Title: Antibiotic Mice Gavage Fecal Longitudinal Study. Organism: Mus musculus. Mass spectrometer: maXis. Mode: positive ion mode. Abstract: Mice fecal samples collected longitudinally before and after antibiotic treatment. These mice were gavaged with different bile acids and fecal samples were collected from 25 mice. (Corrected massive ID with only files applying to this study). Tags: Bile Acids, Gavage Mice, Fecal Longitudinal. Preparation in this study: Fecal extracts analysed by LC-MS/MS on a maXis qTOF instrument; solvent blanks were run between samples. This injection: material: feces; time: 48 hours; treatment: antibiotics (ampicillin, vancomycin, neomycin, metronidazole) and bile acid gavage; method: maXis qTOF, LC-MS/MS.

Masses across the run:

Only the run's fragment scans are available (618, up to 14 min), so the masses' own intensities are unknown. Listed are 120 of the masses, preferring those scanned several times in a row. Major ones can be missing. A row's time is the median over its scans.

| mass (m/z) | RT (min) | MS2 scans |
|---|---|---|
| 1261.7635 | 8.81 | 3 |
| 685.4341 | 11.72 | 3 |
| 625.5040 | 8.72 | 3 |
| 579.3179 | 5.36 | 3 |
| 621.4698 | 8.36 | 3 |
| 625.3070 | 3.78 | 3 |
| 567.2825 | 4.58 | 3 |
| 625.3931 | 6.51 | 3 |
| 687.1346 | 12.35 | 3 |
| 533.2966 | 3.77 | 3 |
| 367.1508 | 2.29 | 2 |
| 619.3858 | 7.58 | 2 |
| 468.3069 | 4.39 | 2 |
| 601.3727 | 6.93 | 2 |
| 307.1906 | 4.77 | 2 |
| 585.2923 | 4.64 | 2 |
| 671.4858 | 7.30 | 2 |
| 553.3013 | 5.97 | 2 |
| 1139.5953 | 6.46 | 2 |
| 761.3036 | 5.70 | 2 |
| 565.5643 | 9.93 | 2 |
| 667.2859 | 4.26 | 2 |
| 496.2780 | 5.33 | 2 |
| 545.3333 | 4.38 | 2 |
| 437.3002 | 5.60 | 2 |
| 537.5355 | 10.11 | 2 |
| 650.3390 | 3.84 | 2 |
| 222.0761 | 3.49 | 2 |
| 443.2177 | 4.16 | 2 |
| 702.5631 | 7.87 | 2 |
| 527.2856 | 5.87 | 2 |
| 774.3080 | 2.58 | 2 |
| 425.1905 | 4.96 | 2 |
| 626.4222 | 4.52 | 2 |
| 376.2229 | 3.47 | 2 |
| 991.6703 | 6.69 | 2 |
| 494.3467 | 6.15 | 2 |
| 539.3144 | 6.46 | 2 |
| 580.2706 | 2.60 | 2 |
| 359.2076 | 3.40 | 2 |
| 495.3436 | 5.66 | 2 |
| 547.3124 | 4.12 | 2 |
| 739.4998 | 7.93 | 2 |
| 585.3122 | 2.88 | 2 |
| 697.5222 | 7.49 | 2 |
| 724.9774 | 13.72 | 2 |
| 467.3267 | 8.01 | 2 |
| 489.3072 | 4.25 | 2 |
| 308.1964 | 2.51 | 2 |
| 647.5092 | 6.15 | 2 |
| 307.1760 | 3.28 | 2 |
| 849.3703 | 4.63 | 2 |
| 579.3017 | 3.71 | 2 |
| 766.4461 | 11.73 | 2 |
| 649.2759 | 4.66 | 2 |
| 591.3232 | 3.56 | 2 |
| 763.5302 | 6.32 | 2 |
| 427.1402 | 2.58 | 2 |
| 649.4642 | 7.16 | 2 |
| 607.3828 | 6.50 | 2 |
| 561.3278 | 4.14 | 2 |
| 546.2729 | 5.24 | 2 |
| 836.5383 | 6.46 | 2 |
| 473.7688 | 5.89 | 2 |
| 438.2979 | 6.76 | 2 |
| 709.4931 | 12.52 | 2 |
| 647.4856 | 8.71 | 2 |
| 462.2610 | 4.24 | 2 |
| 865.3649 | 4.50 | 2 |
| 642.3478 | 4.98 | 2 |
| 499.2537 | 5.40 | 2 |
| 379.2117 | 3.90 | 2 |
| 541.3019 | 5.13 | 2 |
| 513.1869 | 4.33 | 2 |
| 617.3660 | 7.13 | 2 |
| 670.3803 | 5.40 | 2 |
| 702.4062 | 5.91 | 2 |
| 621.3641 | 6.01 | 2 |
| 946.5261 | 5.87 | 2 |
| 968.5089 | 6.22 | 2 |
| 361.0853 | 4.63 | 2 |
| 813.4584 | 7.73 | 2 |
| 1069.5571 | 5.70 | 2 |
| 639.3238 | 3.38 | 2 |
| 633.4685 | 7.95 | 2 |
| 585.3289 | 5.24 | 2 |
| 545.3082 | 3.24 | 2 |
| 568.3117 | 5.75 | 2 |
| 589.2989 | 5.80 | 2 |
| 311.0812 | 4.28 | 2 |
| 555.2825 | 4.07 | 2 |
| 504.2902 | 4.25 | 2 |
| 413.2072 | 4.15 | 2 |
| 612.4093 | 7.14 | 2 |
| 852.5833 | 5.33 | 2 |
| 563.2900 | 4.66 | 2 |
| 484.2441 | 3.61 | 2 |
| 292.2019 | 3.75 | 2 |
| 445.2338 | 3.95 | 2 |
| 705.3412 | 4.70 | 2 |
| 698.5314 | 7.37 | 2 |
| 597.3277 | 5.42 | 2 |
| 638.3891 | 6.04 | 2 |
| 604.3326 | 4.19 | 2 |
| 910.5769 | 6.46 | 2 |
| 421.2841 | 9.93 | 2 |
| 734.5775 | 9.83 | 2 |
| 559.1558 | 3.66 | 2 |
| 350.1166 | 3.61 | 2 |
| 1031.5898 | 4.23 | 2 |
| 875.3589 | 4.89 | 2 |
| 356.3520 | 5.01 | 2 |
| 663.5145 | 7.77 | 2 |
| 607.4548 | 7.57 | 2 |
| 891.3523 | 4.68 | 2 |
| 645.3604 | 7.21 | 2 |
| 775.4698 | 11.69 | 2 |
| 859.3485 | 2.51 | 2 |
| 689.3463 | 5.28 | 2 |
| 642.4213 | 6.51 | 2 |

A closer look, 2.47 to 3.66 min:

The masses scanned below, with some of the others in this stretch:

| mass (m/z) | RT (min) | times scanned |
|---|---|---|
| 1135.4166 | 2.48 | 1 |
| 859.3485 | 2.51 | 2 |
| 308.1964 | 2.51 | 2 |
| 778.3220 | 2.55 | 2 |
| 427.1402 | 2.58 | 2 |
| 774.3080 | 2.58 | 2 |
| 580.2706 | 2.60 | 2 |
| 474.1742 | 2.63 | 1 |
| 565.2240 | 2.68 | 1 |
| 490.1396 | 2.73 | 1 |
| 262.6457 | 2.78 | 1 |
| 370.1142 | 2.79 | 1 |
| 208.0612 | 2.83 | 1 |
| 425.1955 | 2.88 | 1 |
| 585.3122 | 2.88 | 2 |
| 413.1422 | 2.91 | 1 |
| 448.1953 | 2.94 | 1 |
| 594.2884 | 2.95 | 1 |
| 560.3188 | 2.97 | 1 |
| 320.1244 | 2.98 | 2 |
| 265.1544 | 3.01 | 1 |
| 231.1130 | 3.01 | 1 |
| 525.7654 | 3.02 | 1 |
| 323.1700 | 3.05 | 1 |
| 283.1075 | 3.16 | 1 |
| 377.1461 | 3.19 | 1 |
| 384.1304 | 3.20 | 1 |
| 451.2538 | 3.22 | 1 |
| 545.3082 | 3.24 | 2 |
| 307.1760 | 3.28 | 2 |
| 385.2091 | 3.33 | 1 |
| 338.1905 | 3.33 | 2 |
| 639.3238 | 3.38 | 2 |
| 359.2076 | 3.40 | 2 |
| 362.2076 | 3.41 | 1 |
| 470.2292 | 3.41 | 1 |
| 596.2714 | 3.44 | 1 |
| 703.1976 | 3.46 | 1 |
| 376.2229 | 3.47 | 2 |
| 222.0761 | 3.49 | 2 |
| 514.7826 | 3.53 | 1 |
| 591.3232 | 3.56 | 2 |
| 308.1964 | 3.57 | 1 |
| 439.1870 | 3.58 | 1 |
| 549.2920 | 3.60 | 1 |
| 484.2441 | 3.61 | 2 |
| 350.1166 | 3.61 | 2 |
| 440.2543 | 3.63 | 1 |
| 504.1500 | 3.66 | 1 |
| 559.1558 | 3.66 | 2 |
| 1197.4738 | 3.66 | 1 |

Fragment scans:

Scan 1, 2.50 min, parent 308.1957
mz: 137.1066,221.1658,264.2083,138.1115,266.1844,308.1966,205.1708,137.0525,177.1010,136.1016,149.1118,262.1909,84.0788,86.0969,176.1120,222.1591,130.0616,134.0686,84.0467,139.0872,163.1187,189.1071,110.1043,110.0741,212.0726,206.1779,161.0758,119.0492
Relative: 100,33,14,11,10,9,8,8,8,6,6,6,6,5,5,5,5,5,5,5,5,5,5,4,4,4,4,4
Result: Likely formula C16H25N3O3 ([M+H]+, ion C16H26N3O3+). A better scan would help confirm this.
Assigned peaks: 86.0969 C5H12N+ | 130.0616 C4H8N3O2+ (C12H18O lost) | 137.1066 C8H13N2+ (C8H13NO3 lost) | 139.0872 C7H11N2O+ (C9H15NO2 lost) | 177.1010 C10H13N2O+ (C6H13NO2 lost) | 205.1708 C13H21N2+ (C3H5NO3 lost) | 221.1658 C13H21N2O+ (C3H5NO2 lost) | 222.1591 C12H20N3O+ (C4H6O2 lost) | 262.1909 C15H24N3O+ (CH2O2 lost) | 264.2083 C15H26N3O+ (CO2 lost) | 266.1844 C14H24N3O2+ (C2H2O lost) | 308.1966 C16H26N3O3+ precursor

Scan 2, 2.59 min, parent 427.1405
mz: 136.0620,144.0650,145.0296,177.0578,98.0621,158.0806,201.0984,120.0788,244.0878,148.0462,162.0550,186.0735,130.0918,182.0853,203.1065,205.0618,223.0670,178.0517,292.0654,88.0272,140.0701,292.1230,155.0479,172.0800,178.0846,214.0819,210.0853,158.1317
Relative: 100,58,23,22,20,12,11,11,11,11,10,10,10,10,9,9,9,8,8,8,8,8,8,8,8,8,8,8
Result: Likely formula C16H22N6O6S ([M+H]+, ion C16H23N6O6S+). Class: 5'-deoxyribonucleosides. A better scan would help confirm this.
Assigned peaks: 136.0620 C5H6N5+ | 140.0701 C7H10NO2+ | 144.0650 C6H10NO3+ | 155.0479 C3H11N2O3S+ | 158.0806 C7H12NO3+ | 162.0550 C9H8NO2+ | 177.0578 C7H13O3S+ | 182.0853 C6H16NO3S+ | 186.0735 C6H10N4O3+• | 201.0984 C7H13N4O3+ | 214.0819 C8H12N3O4+ | 223.0670 C5H11N4O6+ | 244.0878 C10H16N2O3S+•
Possible structures for C16H22N6O6S [M+H]+ (probability): 17% CC(=O)NC(CCSCC1OC(n2cnc3c(N)ncnc32)C(O)C1O)C(=O)O (in silico) | 83% not listed

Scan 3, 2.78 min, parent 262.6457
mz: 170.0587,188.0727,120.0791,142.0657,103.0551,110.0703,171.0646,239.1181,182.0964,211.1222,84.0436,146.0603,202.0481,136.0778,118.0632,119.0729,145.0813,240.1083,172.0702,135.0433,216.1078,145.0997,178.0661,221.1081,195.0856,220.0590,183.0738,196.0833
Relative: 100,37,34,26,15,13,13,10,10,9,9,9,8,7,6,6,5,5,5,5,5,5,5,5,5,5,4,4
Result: No annotation.

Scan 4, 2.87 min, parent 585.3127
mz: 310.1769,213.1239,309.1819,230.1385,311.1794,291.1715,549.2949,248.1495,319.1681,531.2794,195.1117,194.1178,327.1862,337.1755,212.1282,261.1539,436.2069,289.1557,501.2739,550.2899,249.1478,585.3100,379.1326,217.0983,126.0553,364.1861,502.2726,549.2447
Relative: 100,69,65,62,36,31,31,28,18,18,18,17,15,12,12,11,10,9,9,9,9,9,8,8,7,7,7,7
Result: Likely formula C27H44N4O10 ([M+H]+, ion C27H45N4O10+).
Assigned peaks: 126.0553 C6H8NO2+ | 194.1178 C11H16NO2+ | 195.1117 C10H15N2O2+ | 212.1282 C11H18NO3+ | 213.1239 C10H17N2O3+ | 230.1385 C11H20NO4+ | 248.1495 C11H22NO5+ | 249.1478 C15H21O3+ | 261.1539 C10H21N4O4+ | 289.1557 C16H21N2O3+ | 291.1715 C16H23N2O3+ | 309.1819 C16H25N2O4+ | 319.1681 C22H23O2+ | 327.1862 C11H27N4O7+ | 337.1755 C17H25N2O5+ | 364.1861 C18H26N3O5+ | 379.1326 C14H23N2O10+ | 436.2069 C21H30N3O7+ (C6H15NO3 lost) | 502.2726 C23H40N3O9+ (C4H5NO lost) | 531.2794 C27H39N4O7+ (3 H2O lost) | 585.3100 C27H45N4O10+ precursor
Possible structures for C27H44N4O10 [M+H]+ (probability): 11% CC(C)CC(NCC(=O)C(O)C(O)C(O)CO)C(=O)N1CCCC1C(=O)N1CCCC1C(=O)N1CCCC1C(=O)O (in silico) | 3% CCC(C)C(NCC(=O)C(O)C(O)C(O)CO)C(=O)N1CCCC1C(=O)N1CCCC1C(=O)N1CCCC1C(=O)O (in silico) | 86% not listed

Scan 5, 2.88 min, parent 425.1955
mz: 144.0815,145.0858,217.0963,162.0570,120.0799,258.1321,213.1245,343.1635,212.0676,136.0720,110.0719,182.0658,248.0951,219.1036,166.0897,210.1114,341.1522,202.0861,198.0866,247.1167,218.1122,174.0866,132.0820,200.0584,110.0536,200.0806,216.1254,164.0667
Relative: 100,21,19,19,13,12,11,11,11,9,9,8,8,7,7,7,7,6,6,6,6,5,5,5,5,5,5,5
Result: Small ions: 174.0866 C6H12N3O3+, 144.0815 C10H10N+, 120.0799 C8H10N+.

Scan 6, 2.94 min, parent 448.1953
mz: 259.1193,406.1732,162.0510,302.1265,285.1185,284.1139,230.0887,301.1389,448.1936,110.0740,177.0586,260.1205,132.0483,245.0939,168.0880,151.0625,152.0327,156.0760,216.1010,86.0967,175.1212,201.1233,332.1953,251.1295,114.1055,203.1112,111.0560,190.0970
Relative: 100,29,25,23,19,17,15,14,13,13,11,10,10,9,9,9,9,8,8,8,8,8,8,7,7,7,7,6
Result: Best ion formula, uncertain: C19H26N7O6+. A better scan would help confirm this.
Assigned peaks: 86.0967 C5H12N+ | 111.0560 C5H7N2O+ | 156.0760 C6H10N3O2+ | 168.0880 C6H10N5O+ | 190.0970 C10H12N3O+ | 201.1233 C9H17N2O3+ | 216.1010 C13H14NO2+ | 230.0887 C7H12N5O4+ | 251.1295 C15H15N4+ (C4H11N3O6 lost) | 259.1193 C13H15N4O2+ (C6H11N3O4 lost) | 285.1185 C11H17N4O5+ (C8H9N3O lost) | 406.1732 C18H24N5O6+ (CH2N2 lost) | 448.1936 C19H26N7O6+ precursor
Possible structures for C19H25N7O6 [M+H]+ (probability): 37% NC1=NC2NCC(CNc3ccc(C(=O)NC(CCC(=O)O)C(=O)O)cc3)NC2C(=O)N1 | 63% not listed

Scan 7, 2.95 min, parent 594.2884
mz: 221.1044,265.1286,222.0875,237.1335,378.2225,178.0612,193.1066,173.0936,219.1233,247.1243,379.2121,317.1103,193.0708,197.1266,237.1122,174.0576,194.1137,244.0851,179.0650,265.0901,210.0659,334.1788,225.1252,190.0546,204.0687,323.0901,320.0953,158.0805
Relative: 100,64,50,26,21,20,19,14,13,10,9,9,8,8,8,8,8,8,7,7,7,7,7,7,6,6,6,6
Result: Unassigned.

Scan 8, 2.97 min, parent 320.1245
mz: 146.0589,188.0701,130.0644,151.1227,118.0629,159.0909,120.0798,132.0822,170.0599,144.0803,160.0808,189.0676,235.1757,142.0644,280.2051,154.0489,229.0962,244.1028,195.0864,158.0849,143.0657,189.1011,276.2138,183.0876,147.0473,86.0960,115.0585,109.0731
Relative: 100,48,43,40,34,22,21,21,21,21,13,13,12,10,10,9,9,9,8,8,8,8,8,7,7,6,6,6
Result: Likely formula C15H17N3O5 ([M+H]+, ion C15H18N3O5+). Class: Carboxylic acids and derivatives. A better scan would help confirm this.
Assigned peaks: 86.0960 C5H12N+ | 120.0798 C8H10N+ | 130.0644 C9H8N+ (C6H10N2O5 lost) | 142.0644 C10H8N+ (C5H10N2O5 lost) | 144.0803 C10H10N+ (C5H8N2O5 lost) | 146.0589 C9H8NO+ (C6H10N2O4 lost) | 151.1227 C9H15N2+ (C6H3NO5 lost) | 154.0489 C7H8NO3+ (C8H10N2O2 lost) | 159.0909 C10H11N2+ (C5H7NO5 lost) | 170.0599 C11H8NO+ (C4H10N2O4 lost) | 188.0701 C11H10NO2+ (C4H8N2O3 lost) | 189.1011 C11H13N2O+ (C4H5NO4 lost) | 229.0962 C13H13N2O2+ (C2H5NO3 lost)

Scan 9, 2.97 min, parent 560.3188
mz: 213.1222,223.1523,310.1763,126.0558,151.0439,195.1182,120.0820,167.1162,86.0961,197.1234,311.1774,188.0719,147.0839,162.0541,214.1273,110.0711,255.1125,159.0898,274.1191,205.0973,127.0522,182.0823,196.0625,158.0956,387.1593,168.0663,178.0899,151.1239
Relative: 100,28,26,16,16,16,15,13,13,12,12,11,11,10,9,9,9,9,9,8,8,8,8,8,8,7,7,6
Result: Small ions: 168.0663 C8H10NO3+, 158.0956 C11H12N+, 86.0961 C5H12N+.

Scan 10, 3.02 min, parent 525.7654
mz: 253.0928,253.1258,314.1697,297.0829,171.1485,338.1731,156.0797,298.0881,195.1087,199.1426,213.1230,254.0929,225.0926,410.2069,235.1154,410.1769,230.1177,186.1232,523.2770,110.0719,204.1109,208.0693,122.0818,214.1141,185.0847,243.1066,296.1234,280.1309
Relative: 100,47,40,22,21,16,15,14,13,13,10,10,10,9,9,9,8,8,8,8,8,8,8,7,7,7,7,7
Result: Small ions: 156.0797 C11H10N+, 122.0818 C4H12NO3+.

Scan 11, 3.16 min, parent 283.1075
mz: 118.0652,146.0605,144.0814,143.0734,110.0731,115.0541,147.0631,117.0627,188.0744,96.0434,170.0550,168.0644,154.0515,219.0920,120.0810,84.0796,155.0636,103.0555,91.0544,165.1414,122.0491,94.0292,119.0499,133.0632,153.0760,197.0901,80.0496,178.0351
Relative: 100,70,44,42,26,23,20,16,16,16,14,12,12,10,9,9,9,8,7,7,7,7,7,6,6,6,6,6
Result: Likely formula C16H14N2O3 ([M+H]+, ion C16H15N2O3+).
Assigned peaks: 80.0496 C5H6N+ | 91.0544 C7H7+ (C9H8N2O3 lost) | 94.0292 C5H4NO+ (C11H11NO2 lost) | 96.0434 C5H6NO+ (C11H9NO2 lost) | 115.0541 C9H7+ (C7H8N2O3 lost) | 118.0652 C8H8N+ (C8H7NO3 lost) | 119.0499 C8H7O+ (C8H8N2O2 lost) | 120.0810 C8H10N+ (C8H5NO3 lost) | 143.0734 C10H9N+• | 144.0814 C10H10N+ (C6H5NO3 lost) | 146.0605 C9H8NO+ (C7H7NO2 lost) | 154.0515 C10H6N2+• | 168.0644 C8H10NO3+ (C8H5N lost) | 219.0920 C15H11N2+ (CH2O2 + H2O lost)

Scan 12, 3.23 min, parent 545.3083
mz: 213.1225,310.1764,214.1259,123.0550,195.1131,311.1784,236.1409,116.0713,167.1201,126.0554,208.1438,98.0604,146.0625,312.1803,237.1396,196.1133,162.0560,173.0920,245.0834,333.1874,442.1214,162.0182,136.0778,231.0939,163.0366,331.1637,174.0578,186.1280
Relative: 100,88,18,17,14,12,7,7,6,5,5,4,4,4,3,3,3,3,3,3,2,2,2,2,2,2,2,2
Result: Likely formula C27H40N6O6 ([M+H]+, ion C27H41N6O6+).
Assigned peaks: 98.0604 C5H8NO+ | 116.0713 C5H10NO2+ | 123.0550 C6H7N2O+ | 126.0554 C6H8NO2+ | 195.1131 C10H15N2O2+ | 208.1438 C11H18N3O+ | 213.1225 C10H17N2O3+ | 310.1764 C15H24N3O4+

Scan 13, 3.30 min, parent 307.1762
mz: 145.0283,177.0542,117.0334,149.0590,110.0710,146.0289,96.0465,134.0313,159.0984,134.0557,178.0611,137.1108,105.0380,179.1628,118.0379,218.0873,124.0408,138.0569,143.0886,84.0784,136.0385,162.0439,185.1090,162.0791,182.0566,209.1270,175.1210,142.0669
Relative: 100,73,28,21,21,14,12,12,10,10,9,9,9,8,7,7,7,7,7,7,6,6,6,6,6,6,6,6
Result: Likely formula C15H22N4O3 ([M+H]+, ion C15H23N4O3+).
Assigned peaks: 110.0710 C5H8N3+ (C10H15NO3 lost) | 117.0334 C8H5O+ (C7H18N4O2 lost) | 134.0557 C3H8N3O3+ (C12H15N lost) | 136.0385 C7H6NO2+ (C8H17N3O lost) | 145.0283 C9H5O2+ (C6H18N4O lost) | 149.0590 C9H9O2+ (C6H14N4O lost) | 177.0542 C10H9O3+ (C5H14N4 lost) | 178.0611 C8H8N3O2+ (C7H15NO lost) | 182.0566 C7H8N3O3+ (C8H15N lost) | 209.1270 C11H17N2O2+ (C4H6N2O lost)
Possible structures for C15H22N4O3 [M+H]+ (probability): 38% Feruloyl agmatine, COc1cc(C=CC(=O)NCCCCNC(=N)N)ccc1O | 62% not listed

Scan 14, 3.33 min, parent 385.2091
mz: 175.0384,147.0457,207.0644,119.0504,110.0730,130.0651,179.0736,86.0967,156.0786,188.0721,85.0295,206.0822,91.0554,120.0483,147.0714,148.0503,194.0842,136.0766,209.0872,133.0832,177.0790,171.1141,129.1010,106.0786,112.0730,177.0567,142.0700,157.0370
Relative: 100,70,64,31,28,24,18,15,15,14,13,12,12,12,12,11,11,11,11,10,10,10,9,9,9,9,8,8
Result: Small ions: 130.0651 C9H8N+, 86.0967 C5H12N+. Possible markers: 130.0651 (indole methylene).

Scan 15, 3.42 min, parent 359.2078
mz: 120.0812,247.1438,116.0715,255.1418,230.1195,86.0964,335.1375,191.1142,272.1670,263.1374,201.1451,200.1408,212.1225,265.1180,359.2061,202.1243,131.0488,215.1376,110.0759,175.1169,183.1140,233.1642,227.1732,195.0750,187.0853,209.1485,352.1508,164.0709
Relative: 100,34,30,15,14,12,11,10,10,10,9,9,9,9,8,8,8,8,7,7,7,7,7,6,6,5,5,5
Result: Small ions: 120.0812 C8H10N+, 86.0964 C5H12N+. Possible markers: 120.0812 (phenylalanine immonium).

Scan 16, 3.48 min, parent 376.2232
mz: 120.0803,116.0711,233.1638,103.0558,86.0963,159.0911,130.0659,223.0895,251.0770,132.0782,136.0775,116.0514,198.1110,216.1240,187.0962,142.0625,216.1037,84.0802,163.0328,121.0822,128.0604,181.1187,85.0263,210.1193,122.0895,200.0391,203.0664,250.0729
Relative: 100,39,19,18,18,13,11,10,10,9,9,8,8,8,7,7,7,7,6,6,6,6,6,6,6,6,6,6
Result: Likely formula C20H29N3O4 ([M+H]+, ion C20H30N3O4+).
Assigned peaks: 84.0802 C5H10N+ | 86.0963 C5H12N+ | 116.0711 C5H10NO2+ | 120.0803 C8H10N+ | 130.0659 C9H8N+ | 159.0911 C10H11N2+ | 181.1187 C6H17N2O4+ (C14H13N lost) | 187.0962 C9H15O4+ (C11H15N3 lost) | 198.1110 C10H16NO3+ (C10H14N2O lost) | 216.1240 C10H18NO4+ (C10H12N2 lost) | 233.1638 C14H21N2O+ (C6H9NO3 lost)
Possible structures for C20H29N3O4 [M+H]+ (probability): 18% Leu-Phe-Pro, CC(C)CC(N)C(=O)NC(Cc1ccccc1)C(=O)N1CCCC1C(=O)O | 10% Ile-Phe-Pro, CCC(C)C(N)C(=O)NC(Cc1ccccc1)C(=O)N1CCCC1C(=O)O | 8% Phe-Ile-Pro, CCC(C)C(NC(=O)C(N)Cc1ccccc1)C(=O)N1CCCC1C(=O)O | 6% Phe-Leu-Pro, CC(C)CC(NC(=O)C(N)Cc1ccccc1)C(=O)N1CCCC1C(=O)O | 58% not listed

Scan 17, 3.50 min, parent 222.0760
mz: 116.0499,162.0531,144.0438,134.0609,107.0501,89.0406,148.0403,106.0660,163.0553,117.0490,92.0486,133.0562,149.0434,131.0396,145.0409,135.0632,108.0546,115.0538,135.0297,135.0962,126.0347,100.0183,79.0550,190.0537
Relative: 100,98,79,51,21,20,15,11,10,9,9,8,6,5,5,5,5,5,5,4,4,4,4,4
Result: Best ion formula, uncertain: C11H12NO4+. A better scan would help confirm this.

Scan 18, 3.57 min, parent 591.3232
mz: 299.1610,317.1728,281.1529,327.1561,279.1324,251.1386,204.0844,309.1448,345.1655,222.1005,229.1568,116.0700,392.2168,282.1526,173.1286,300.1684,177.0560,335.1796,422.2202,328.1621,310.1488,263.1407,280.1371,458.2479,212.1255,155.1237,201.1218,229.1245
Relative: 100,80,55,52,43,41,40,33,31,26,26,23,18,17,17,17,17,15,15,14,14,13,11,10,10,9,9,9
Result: Likely formula C26H46N4O11 ([M+H]+, ion C26H47N4O11+).
Assigned peaks: 116.0700 C5H10NO2+ | 173.1286 C8H17N2O2+ | 177.0560 C13H7N+• | 201.1218 C9H17N2O3+ | 222.1005 C11H14N2O3+• | 229.1568 C14H19N3+• | 251.1386 C13H19N2O3+ | 263.1407 C17H17N3+• | 279.1324 C14H19N2O4+ | 281.1529 C19H21O2+ | 299.1610 C14H23N2O5+ | 309.1448 C15H21N2O5+ | 327.1561 C15H23N2O6+ | 335.1796 C14H27N2O7+ | 345.1655 C15H25N2O7+ | 458.2479 C21H36N3O8+ (C5H11NO3 lost)

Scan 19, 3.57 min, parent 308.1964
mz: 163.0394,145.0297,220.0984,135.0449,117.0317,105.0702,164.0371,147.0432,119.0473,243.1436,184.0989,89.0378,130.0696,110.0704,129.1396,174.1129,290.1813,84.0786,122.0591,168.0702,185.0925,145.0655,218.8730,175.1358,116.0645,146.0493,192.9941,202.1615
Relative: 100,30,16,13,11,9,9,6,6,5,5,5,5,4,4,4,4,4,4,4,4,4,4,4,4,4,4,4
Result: Likely formula C16H25N3O3 ([M+H]+, ion C16H26N3O3+).
Assigned peaks: 89.0378 C7H5+ | 105.0702 C8H9+ | 110.0704 C5H8N3+ (C11H18O3 lost) | 147.0432 C9H7O2+ (C7H19N3O lost) | 163.0394 C9H7O3+ (C7H19N3 lost)
Possible structures for C16H25N3O3 [M+H]+ (probability): 39% N-caffeoylspermidine, NCCCCNCCCNC(=O)C=Cc1ccc(O)c(O)c1 | 8% NCCCNCCCCNC(=O)C=Cc1ccc(O)c(O)c1 (in silico) | 4% NCCCCN(CCCN)C(=O)C=Cc1ccc(O)c(O)c1 | 49% not listed

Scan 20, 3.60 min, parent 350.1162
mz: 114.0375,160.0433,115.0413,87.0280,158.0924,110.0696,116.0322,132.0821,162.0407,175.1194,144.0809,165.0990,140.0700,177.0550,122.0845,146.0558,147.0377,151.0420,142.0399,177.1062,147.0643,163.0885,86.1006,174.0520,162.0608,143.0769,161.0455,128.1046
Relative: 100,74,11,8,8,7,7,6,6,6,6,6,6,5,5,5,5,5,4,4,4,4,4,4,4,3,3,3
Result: Tentatively Ampicillin, CC1(C)SC2C(NC(=O)C(N)c3ccccc3)C(=O)N2C1C(=O)O or a related isomer (C16H19N3O4S, [M+H]+). Class: Lactams.
Assigned peaks: 114.0375 C5H8NS+ | 140.0700 C7H10NO2+ | 144.0809 C10H10N+ | 146.0558 C4H8N3O3+ | 147.0643 C6H11O4+ | 151.0420 C5H11O3S+ (C11H9N3O lost) | 158.0924 C6H12N3O2+ (C10H8O2S lost) | 160.0433 C6H10NO2S+ (C10H10N2O2 lost) | 177.0550 C10H9O3+ (C6H11N3OS lost)

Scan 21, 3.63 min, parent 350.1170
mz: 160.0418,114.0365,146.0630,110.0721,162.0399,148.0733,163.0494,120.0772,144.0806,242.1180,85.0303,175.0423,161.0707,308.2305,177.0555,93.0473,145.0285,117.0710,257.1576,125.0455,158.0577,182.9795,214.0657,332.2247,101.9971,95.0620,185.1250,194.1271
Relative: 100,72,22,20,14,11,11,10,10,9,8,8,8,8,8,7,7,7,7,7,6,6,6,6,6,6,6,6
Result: [M+H]+ of C16H19N3O4S; probably Ampicillin, CC1(C)SC2C(NC(=O)C(N)c3ccccc3)C(=O)N2C1C(=O)O or a near isomer.
Assigned peaks: 93.0473 C2H9N2S+ | 114.0365 C5H8NS+ | 120.0772 C3H10N3O2+ | 144.0806 C10H10N+ | 145.0285 C9H5O2+ | 146.0630 C6H12NOS+ | 160.0418 C6H10NO2S+ (C10H10N2O2 lost) | 161.0707 C9H9N2O+ (C7H11NO3S lost) | 163.0494 C8H7N2O2+ (C8H13NO2S lost) | 175.0423 C7H11O3S+ (C9H9N3O lost) | 242.1180 C15H16NO2+ (CH4N2O2S lost)

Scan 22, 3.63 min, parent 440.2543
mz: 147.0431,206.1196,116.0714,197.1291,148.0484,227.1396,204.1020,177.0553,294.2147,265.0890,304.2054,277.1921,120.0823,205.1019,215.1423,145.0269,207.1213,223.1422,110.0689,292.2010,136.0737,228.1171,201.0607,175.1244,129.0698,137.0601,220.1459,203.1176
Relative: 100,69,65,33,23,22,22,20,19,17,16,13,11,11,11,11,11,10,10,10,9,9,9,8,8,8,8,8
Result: Likely formula C25H33N3O4 ([M+H]+, ion C25H34N3O4+).
Assigned peaks: 116.0714 C5H10NO2+ | 129.0698 C10H9+ | 137.0601 C8H9O2+ | 147.0431 C9H7O2+ | 177.0553 C10H9O3+ | 197.1291 C10H17N2O2+ | 203.1176 C12H15N2O+ | 204.1020 C12H14NO2+ | 205.1019 C16H13+ | 215.1423 C15H19O+ | 227.1396 C11H19N2O3+ | 277.1921 C16H25N2O2+ (C9H9NO2 lost) | 292.2010 C16H26N3O2+ (C9H8O2 lost) | 304.2054 C22H26N+ (C3H8N2O4 lost)
Possible structures for C25H33N3O4 [M+H]+ (probability): 11% O=C(C=Cc1ccc(O)cc1)NCCCCNCCCNC(=O)CCc1ccc(O)cc1 (in silico) | 5% O=C(C=Cc1ccc(O)cc1)NCCCNCCCCNC(=O)CCc1ccc(O)cc1 (in silico) | 84% not listed

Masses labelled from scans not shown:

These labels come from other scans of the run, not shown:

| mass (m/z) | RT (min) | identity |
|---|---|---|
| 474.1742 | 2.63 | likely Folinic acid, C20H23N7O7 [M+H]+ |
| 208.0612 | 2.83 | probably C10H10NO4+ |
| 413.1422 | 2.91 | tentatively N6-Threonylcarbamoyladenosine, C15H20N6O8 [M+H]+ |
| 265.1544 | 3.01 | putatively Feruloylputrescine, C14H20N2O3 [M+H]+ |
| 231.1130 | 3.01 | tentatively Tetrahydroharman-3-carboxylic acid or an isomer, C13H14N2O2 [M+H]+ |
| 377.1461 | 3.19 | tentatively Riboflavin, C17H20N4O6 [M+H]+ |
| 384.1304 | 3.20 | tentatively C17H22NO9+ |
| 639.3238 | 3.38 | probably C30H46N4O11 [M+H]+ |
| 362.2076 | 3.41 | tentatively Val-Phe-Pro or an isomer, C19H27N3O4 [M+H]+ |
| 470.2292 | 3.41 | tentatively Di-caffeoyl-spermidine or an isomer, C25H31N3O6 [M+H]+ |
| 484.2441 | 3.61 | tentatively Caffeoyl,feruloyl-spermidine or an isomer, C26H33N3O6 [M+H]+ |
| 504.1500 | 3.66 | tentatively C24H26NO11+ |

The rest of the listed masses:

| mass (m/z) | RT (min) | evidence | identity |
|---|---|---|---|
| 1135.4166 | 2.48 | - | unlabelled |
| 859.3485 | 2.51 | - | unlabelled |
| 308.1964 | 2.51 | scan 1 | probably C16H25N3O3 [M+H]+ |
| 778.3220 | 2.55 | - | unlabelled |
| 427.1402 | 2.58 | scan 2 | probably C16H22N6O6S [M+H]+ |
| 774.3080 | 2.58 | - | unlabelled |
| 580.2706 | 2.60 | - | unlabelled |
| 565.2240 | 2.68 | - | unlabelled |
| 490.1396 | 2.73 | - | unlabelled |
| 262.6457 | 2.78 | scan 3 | unlabelled |
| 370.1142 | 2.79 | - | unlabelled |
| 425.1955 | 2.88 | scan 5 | unlabelled |
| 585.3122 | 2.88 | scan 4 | probably C27H44N4O10 [M+H]+ |
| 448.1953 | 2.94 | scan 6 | tentatively C19H26N7O6+ |
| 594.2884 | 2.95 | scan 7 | unlabelled |
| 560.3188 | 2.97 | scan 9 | unlabelled |
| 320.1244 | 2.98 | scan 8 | probably C15H17N3O5 [M+H]+ |
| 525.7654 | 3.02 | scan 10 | unlabelled |
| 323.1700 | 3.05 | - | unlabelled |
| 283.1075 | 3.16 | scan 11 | probably C16H14N2O3 [M+H]+ |
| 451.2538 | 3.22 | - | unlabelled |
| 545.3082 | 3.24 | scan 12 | probably C27H40N6O6 [M+H]+ |
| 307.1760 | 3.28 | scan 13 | probably C15H22N4O3 [M+H]+ |
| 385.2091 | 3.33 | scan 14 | unlabelled |
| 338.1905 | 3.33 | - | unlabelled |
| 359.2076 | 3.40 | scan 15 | unlabelled |
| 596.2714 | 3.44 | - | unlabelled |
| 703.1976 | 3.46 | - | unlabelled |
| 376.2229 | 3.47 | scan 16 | probably C20H29N3O4 [M+H]+ |
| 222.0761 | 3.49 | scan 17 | tentatively C11H12NO4+ |
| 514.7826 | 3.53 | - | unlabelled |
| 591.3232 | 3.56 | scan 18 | probably C26H46N4O11 [M+H]+ |
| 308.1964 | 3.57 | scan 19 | probably C16H25N3O3 [M+H]+ |
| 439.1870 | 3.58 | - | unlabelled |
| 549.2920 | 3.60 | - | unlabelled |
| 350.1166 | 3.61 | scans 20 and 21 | likely Ampicillin or an isomer, C16H19N3O4S [M+H]+ |
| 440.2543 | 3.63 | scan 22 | probably C25H33N3O4 [M+H]+ |
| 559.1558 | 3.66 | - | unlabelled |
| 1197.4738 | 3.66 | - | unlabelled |